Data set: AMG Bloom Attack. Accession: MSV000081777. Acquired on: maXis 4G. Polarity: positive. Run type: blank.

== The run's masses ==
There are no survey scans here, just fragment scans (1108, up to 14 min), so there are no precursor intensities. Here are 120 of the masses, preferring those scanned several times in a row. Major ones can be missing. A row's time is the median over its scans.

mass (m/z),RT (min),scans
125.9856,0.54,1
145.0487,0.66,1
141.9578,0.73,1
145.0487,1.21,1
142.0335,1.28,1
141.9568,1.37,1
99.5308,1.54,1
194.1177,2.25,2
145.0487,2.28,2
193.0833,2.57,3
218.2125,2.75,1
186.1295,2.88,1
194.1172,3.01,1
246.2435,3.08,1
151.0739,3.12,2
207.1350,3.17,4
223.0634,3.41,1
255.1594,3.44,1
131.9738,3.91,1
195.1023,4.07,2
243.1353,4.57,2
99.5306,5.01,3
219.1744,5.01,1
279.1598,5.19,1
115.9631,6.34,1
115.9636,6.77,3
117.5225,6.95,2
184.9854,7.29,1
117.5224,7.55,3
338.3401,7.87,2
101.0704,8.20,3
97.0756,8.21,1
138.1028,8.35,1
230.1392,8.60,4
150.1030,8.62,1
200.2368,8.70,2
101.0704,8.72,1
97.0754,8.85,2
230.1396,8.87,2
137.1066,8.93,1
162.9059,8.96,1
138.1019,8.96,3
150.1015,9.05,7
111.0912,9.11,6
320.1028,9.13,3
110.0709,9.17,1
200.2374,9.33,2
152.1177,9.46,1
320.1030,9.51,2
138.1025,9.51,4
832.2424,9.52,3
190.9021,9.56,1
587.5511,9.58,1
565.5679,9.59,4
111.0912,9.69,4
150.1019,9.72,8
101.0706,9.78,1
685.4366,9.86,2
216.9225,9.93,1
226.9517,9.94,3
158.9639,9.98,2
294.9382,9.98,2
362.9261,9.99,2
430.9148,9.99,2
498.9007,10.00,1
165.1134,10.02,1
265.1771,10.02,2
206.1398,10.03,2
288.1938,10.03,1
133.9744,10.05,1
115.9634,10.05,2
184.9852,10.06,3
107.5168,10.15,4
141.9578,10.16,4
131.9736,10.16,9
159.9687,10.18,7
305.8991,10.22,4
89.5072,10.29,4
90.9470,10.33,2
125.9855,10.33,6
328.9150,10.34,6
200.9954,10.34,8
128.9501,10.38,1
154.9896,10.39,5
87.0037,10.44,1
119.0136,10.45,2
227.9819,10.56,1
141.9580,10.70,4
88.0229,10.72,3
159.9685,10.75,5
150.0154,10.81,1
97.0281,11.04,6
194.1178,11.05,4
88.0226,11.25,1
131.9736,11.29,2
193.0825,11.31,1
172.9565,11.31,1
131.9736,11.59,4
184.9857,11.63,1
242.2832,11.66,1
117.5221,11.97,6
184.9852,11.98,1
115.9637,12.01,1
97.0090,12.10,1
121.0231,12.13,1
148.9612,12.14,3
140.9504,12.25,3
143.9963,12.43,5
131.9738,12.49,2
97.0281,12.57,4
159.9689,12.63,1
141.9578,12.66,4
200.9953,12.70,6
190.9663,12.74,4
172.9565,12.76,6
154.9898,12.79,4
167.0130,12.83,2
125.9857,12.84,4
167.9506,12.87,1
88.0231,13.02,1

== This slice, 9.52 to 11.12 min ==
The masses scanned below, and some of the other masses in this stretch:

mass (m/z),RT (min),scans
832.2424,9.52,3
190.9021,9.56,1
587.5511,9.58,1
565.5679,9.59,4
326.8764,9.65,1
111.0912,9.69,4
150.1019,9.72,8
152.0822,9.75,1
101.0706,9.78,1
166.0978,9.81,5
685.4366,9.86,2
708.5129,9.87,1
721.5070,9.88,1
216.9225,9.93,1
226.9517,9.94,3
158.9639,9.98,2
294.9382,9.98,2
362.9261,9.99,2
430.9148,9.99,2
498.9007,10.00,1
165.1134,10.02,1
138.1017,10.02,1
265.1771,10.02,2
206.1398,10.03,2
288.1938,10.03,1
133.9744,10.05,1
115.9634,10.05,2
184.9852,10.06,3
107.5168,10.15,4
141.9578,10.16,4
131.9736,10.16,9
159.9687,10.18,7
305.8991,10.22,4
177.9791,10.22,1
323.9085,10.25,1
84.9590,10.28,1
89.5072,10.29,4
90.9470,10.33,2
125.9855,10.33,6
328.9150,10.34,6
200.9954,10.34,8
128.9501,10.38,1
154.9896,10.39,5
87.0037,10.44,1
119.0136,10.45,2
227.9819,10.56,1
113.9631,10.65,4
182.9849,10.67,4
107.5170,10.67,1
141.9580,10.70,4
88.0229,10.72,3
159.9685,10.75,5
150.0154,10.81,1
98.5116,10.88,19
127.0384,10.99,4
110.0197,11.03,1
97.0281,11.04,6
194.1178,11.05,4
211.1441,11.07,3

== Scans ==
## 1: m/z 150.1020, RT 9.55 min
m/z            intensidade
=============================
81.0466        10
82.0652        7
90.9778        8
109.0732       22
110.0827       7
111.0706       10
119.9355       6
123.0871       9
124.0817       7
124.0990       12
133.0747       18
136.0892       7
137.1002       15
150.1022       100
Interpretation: Best ion formula, uncertain: C8H12N3+. This scan alone may not settle the call.

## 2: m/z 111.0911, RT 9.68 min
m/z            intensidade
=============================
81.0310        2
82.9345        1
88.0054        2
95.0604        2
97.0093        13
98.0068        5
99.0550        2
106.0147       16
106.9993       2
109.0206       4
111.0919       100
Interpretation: Best ion formula, uncertain: C6H11N2+. This scan alone may not settle the call.

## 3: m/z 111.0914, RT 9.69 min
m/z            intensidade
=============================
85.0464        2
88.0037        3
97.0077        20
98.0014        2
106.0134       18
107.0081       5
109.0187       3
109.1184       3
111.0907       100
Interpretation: Best ion formula, uncertain: C6H11N2+.

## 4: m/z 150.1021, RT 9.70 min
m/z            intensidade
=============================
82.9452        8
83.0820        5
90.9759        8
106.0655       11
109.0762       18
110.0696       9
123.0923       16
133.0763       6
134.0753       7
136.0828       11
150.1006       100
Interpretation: Best ion formula, uncertain: C8H12N3+. Estimated probability 0.77.
Fragment ions:
m/z 150.1006 C8H12N3+ (precursor)
m/z 133.0763 C8H9N2+ (loss of NH3)
m/z 123.0923 C7H11N2+ (loss of HCN)
m/z 110.0696 C5H8N3+ (loss of C3H4)
m/z 109.0762 C6H9N2+ (loss of C2H3N)
m/z 106.0655 C7H8N+ (loss of CH4N2)

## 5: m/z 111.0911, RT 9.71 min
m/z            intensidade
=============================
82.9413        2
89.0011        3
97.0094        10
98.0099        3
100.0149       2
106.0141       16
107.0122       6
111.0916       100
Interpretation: Best ion formula, uncertain: C6H11N2+.

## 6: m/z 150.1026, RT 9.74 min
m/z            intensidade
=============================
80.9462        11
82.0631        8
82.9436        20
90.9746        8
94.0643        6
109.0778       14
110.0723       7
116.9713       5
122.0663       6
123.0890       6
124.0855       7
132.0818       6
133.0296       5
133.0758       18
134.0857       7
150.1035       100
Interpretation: Best ion formula, uncertain: C8H12N3+. This scan alone may not settle the call.

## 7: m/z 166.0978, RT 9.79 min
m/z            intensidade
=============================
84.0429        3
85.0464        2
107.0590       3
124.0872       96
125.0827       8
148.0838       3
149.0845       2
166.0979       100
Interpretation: Likely formula C8H11N3O ([M+H]+, ion C8H12N3O+). Estimated probability 0.83.
Fragment ions:
m/z 166.0979 C8H12N3O+ (precursor)
m/z 124.0872 C6H10N3+ (loss of C2H2O)
Candidates for C8H11N3O [M+H]+, with the chance of each:
N-(2,4-diaminophenyl)acetamide, CC(=O)Nc1ccc(N)cc1N: 6%
CC(=O)Nc1ccc(C)c(N)n1 (in silico): 5%
CC(=O)Nc1nc(N)ccc1C (in silico): 4%
CC(=O)Nc1cc(C)cc(N)n1 (in silico): 4%
something else: 81%

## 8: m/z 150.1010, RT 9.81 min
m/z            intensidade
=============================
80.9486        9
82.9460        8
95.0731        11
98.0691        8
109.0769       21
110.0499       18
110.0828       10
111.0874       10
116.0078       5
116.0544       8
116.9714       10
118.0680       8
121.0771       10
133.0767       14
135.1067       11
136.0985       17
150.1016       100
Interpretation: Best ion formula, uncertain: C8H12N3+. This scan alone may not settle the call.

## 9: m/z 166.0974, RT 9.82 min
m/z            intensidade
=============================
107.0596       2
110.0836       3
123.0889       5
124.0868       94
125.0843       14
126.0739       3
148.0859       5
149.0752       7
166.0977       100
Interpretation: Likely formula C8H11N3O ([M+H]+, ion C8H12N3O+). Estimated probability 0.82.
Fragment ions:
m/z 166.0977 C8H12N3O+ (precursor)
m/z 148.0859 C8H10N3+ (loss of H2O)
m/z 124.0868 C6H10N3+ (loss of C2H2O)
Candidates for C8H11N3O [M+H]+, with the chance of each:
N-(2,4-diaminophenyl)acetamide, CC(=O)Nc1ccc(N)cc1N: 6%
CC(=O)Nc1ccc(C)c(N)n1 (in silico): 5%
CC(=O)Nc1nc(N)ccc1C (in silico): 4%
CC(=O)Nc1cc(C)cc(N)n1 (in silico): 4%
something else: 81%

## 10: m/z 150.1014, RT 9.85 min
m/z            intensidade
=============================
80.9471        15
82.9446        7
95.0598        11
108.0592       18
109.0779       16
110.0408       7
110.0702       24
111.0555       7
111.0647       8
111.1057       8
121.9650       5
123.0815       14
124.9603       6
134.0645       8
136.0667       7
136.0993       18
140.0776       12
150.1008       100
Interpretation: Best ion formula, uncertain: C8H12N3+. This scan alone may not settle the call.

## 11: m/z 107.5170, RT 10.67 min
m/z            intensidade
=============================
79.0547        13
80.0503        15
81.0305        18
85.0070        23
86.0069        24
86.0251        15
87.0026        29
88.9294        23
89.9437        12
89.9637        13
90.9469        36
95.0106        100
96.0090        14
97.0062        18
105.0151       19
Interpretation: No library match. Formula: undetermined.

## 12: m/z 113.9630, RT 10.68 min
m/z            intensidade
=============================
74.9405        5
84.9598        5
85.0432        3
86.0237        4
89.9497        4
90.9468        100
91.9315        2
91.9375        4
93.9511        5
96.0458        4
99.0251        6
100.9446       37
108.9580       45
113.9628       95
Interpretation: Likely iron adduct ion: FeC2H4NO+. This scan alone may not settle the call. Estimated probability 0.92.

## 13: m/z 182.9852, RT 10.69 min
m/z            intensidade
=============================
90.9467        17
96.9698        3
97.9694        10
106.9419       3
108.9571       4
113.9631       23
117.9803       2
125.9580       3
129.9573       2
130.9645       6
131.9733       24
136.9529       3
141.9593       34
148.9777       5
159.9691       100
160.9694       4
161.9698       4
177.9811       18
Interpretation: Reads as inorganic or metal-containing ion. Estimated probability 0.80.

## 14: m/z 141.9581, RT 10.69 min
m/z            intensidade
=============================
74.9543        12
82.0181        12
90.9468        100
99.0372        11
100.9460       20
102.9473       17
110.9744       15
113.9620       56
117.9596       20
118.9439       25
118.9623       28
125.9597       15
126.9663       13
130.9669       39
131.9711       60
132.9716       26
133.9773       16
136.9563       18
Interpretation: Reads as inorganic or metal-containing ion. Estimated probability 0.80.

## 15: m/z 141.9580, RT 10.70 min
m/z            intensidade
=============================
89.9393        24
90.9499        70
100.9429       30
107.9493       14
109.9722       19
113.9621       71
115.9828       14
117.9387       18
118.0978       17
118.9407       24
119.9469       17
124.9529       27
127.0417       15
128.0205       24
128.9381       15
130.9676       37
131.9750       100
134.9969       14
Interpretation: Reads as inorganic or metal-containing ion. This scan alone may not settle the call. Estimated probability 0.78.

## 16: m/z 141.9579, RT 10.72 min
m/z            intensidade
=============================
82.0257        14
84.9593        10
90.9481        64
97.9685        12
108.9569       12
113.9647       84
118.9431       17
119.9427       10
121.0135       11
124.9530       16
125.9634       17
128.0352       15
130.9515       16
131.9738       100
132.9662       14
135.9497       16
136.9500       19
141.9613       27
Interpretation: Reads as inorganic or metal-containing ion. This scan alone may not settle the call. Estimated probability 0.78.

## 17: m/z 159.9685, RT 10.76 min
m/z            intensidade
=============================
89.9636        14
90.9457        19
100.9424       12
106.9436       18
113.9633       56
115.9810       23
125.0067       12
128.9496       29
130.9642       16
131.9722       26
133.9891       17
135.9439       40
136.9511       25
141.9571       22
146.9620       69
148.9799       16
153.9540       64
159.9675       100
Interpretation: Reads as inorganic or metal-containing ion. Estimated probability 0.80.

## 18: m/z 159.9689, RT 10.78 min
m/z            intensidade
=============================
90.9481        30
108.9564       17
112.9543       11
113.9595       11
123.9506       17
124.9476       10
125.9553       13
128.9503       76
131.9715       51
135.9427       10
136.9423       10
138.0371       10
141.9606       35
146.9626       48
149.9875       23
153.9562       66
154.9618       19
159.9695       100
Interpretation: Reads as inorganic or metal-containing ion. This scan alone may not settle the call. Estimated probability 0.78.

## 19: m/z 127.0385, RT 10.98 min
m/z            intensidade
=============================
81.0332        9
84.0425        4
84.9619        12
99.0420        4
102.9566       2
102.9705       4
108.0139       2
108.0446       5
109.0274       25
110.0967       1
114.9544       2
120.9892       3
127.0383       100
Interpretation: Best ion formula, uncertain: C6H7O3+. This scan alone may not settle the call. Estimated probability 0.90.
Fragment ions:
m/z 127.0383 C6H7O3+ (precursor)
m/z 109.0274 C6H5O2+ (loss of H2O)
m/z 81.0332 C5H5O+ (loss of CH2O2)

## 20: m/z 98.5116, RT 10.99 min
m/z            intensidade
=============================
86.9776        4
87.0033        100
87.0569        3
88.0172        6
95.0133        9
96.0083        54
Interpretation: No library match. Formula: undetermined.

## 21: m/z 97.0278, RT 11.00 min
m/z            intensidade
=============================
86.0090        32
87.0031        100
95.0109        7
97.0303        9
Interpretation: Best ion formula, uncertain: C5H5O2+. This scan alone may not settle the call.

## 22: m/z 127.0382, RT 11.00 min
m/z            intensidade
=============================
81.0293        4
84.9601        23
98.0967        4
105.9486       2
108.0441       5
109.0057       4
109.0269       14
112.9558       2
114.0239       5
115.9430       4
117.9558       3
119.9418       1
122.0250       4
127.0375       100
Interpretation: Best ion formula, uncertain: C6H7O3+.

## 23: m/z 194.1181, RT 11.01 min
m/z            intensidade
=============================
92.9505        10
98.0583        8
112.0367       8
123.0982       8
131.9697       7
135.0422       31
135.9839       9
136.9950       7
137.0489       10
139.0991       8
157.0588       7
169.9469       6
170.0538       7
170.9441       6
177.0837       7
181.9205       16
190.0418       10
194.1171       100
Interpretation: Best ion formula, uncertain: C11H16NO2+.

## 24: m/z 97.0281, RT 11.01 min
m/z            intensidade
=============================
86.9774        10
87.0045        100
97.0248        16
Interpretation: Best ion formula, uncertain: C5H5O2+. This scan alone may not settle the call.

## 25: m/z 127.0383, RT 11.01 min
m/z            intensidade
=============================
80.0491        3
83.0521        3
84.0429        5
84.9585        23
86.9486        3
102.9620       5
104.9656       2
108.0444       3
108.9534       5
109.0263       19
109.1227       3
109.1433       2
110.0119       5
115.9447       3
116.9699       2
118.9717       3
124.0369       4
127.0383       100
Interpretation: Best ion formula, uncertain: C6H7O3+. This scan alone may not settle the call.

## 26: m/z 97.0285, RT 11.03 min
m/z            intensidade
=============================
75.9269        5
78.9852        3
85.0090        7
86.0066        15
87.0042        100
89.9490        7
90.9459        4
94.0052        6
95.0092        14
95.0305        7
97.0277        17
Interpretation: Best ion formula, uncertain: C5H5O2+. This scan alone may not settle the call. Some main peaks are unassigned, so the spectrum may be mixed.

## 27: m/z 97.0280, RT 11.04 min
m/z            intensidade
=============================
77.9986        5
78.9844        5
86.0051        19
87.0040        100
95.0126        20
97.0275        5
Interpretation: Best ion formula, uncertain: C5H5O2+. This scan alone may not settle the call.

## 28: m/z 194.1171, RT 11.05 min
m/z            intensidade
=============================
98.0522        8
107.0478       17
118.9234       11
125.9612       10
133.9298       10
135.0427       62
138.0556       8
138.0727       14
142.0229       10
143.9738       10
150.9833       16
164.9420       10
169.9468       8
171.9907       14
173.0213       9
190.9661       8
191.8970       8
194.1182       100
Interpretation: Likely formula C11H15NO2 ([M+H]+, ion C11H16NO2+).

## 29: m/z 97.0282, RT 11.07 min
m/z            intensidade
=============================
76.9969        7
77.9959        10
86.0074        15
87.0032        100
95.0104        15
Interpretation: Best ion formula, uncertain: C5H5O2+. This scan alone may not settle the call. Some main peaks are unassigned, so the spectrum may be mixed.

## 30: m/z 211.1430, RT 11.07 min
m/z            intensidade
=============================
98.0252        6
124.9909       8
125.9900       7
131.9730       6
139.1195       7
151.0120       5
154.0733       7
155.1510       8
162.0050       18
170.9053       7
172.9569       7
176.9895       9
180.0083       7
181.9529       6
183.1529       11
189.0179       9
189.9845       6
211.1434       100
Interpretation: Ion formula C11H19N2O2+; adduct and structure open. This scan alone may not settle the call.

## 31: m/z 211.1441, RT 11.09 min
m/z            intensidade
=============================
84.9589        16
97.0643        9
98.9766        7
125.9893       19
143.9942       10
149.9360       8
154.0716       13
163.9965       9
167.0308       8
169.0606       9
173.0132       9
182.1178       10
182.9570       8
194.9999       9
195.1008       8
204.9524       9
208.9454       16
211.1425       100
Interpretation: Best ion formula, uncertain: C11H19N2O2+. This scan alone may not settle the call.

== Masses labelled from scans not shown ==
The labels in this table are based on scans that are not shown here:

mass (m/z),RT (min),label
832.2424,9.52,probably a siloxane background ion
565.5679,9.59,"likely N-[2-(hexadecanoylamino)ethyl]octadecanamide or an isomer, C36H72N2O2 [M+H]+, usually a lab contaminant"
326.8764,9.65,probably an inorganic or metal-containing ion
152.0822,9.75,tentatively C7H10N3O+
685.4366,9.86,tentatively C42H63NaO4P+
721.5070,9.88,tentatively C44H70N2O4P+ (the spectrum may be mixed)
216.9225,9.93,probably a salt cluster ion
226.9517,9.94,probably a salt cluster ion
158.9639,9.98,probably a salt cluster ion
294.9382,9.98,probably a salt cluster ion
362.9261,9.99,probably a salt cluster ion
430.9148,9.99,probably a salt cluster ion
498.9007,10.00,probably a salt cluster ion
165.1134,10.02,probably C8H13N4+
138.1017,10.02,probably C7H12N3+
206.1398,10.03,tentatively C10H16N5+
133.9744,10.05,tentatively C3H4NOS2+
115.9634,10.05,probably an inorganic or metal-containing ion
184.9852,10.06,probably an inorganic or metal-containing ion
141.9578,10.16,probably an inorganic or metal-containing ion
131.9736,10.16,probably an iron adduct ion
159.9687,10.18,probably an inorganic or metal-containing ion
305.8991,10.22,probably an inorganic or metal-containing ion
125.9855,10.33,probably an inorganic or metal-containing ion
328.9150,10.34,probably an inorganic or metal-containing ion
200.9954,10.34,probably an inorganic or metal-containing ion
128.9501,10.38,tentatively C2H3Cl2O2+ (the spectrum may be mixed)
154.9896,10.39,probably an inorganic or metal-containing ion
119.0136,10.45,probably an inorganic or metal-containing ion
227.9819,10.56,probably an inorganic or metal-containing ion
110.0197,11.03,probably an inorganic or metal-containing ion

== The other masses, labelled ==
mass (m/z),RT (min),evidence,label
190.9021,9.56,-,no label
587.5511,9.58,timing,"probably [M+Na]+ of the molecule that gives 565.5679 (likely N-[2-(hexadecanoylamino)ethyl]octadecanamide or an isomer), usually a lab contaminant"
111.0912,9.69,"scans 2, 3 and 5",tentatively C6H11N2+
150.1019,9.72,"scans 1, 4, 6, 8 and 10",tentatively C8H12N3+
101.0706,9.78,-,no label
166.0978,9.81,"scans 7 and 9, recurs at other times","probably C8H11N3O [M+H]+ (perhaps background, or a peak's tail)"
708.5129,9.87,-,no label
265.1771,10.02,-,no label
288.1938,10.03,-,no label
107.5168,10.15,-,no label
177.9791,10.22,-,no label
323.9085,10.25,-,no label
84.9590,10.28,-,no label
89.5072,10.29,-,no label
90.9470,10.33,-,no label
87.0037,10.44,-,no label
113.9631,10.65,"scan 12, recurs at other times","probably an iron adduct ion (perhaps background, or a peak's tail)"
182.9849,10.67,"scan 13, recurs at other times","probably an inorganic or metal-containing ion (perhaps background, or a peak's tail)"
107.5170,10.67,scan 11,no label
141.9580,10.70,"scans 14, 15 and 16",probably an inorganic or metal-containing ion
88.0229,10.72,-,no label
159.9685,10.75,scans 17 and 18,probably an inorganic or metal-containing ion
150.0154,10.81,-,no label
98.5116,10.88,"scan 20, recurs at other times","no label (perhaps background, or a peak's tail)"
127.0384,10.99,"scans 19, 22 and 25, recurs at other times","tentatively C6H7O3+ (perhaps background, or a peak's tail)"
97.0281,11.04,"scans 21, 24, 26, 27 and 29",tentatively C5H5O2+
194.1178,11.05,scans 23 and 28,probably C11H15NO2 [M+H]+
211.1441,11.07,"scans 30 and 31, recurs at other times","probably C11H19N2O2+ (perhaps background, or a peak's tail)"

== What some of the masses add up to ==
- At 9.59 min, 2 masses probably come from one molecule, likely N-[2-(hexadecanoylamino)ethyl]octadecanamide or an isomer (C36H72N2O2), usually a lab contaminant: 565.5679 [M+H]+ and 587.5511 [M+Na]+.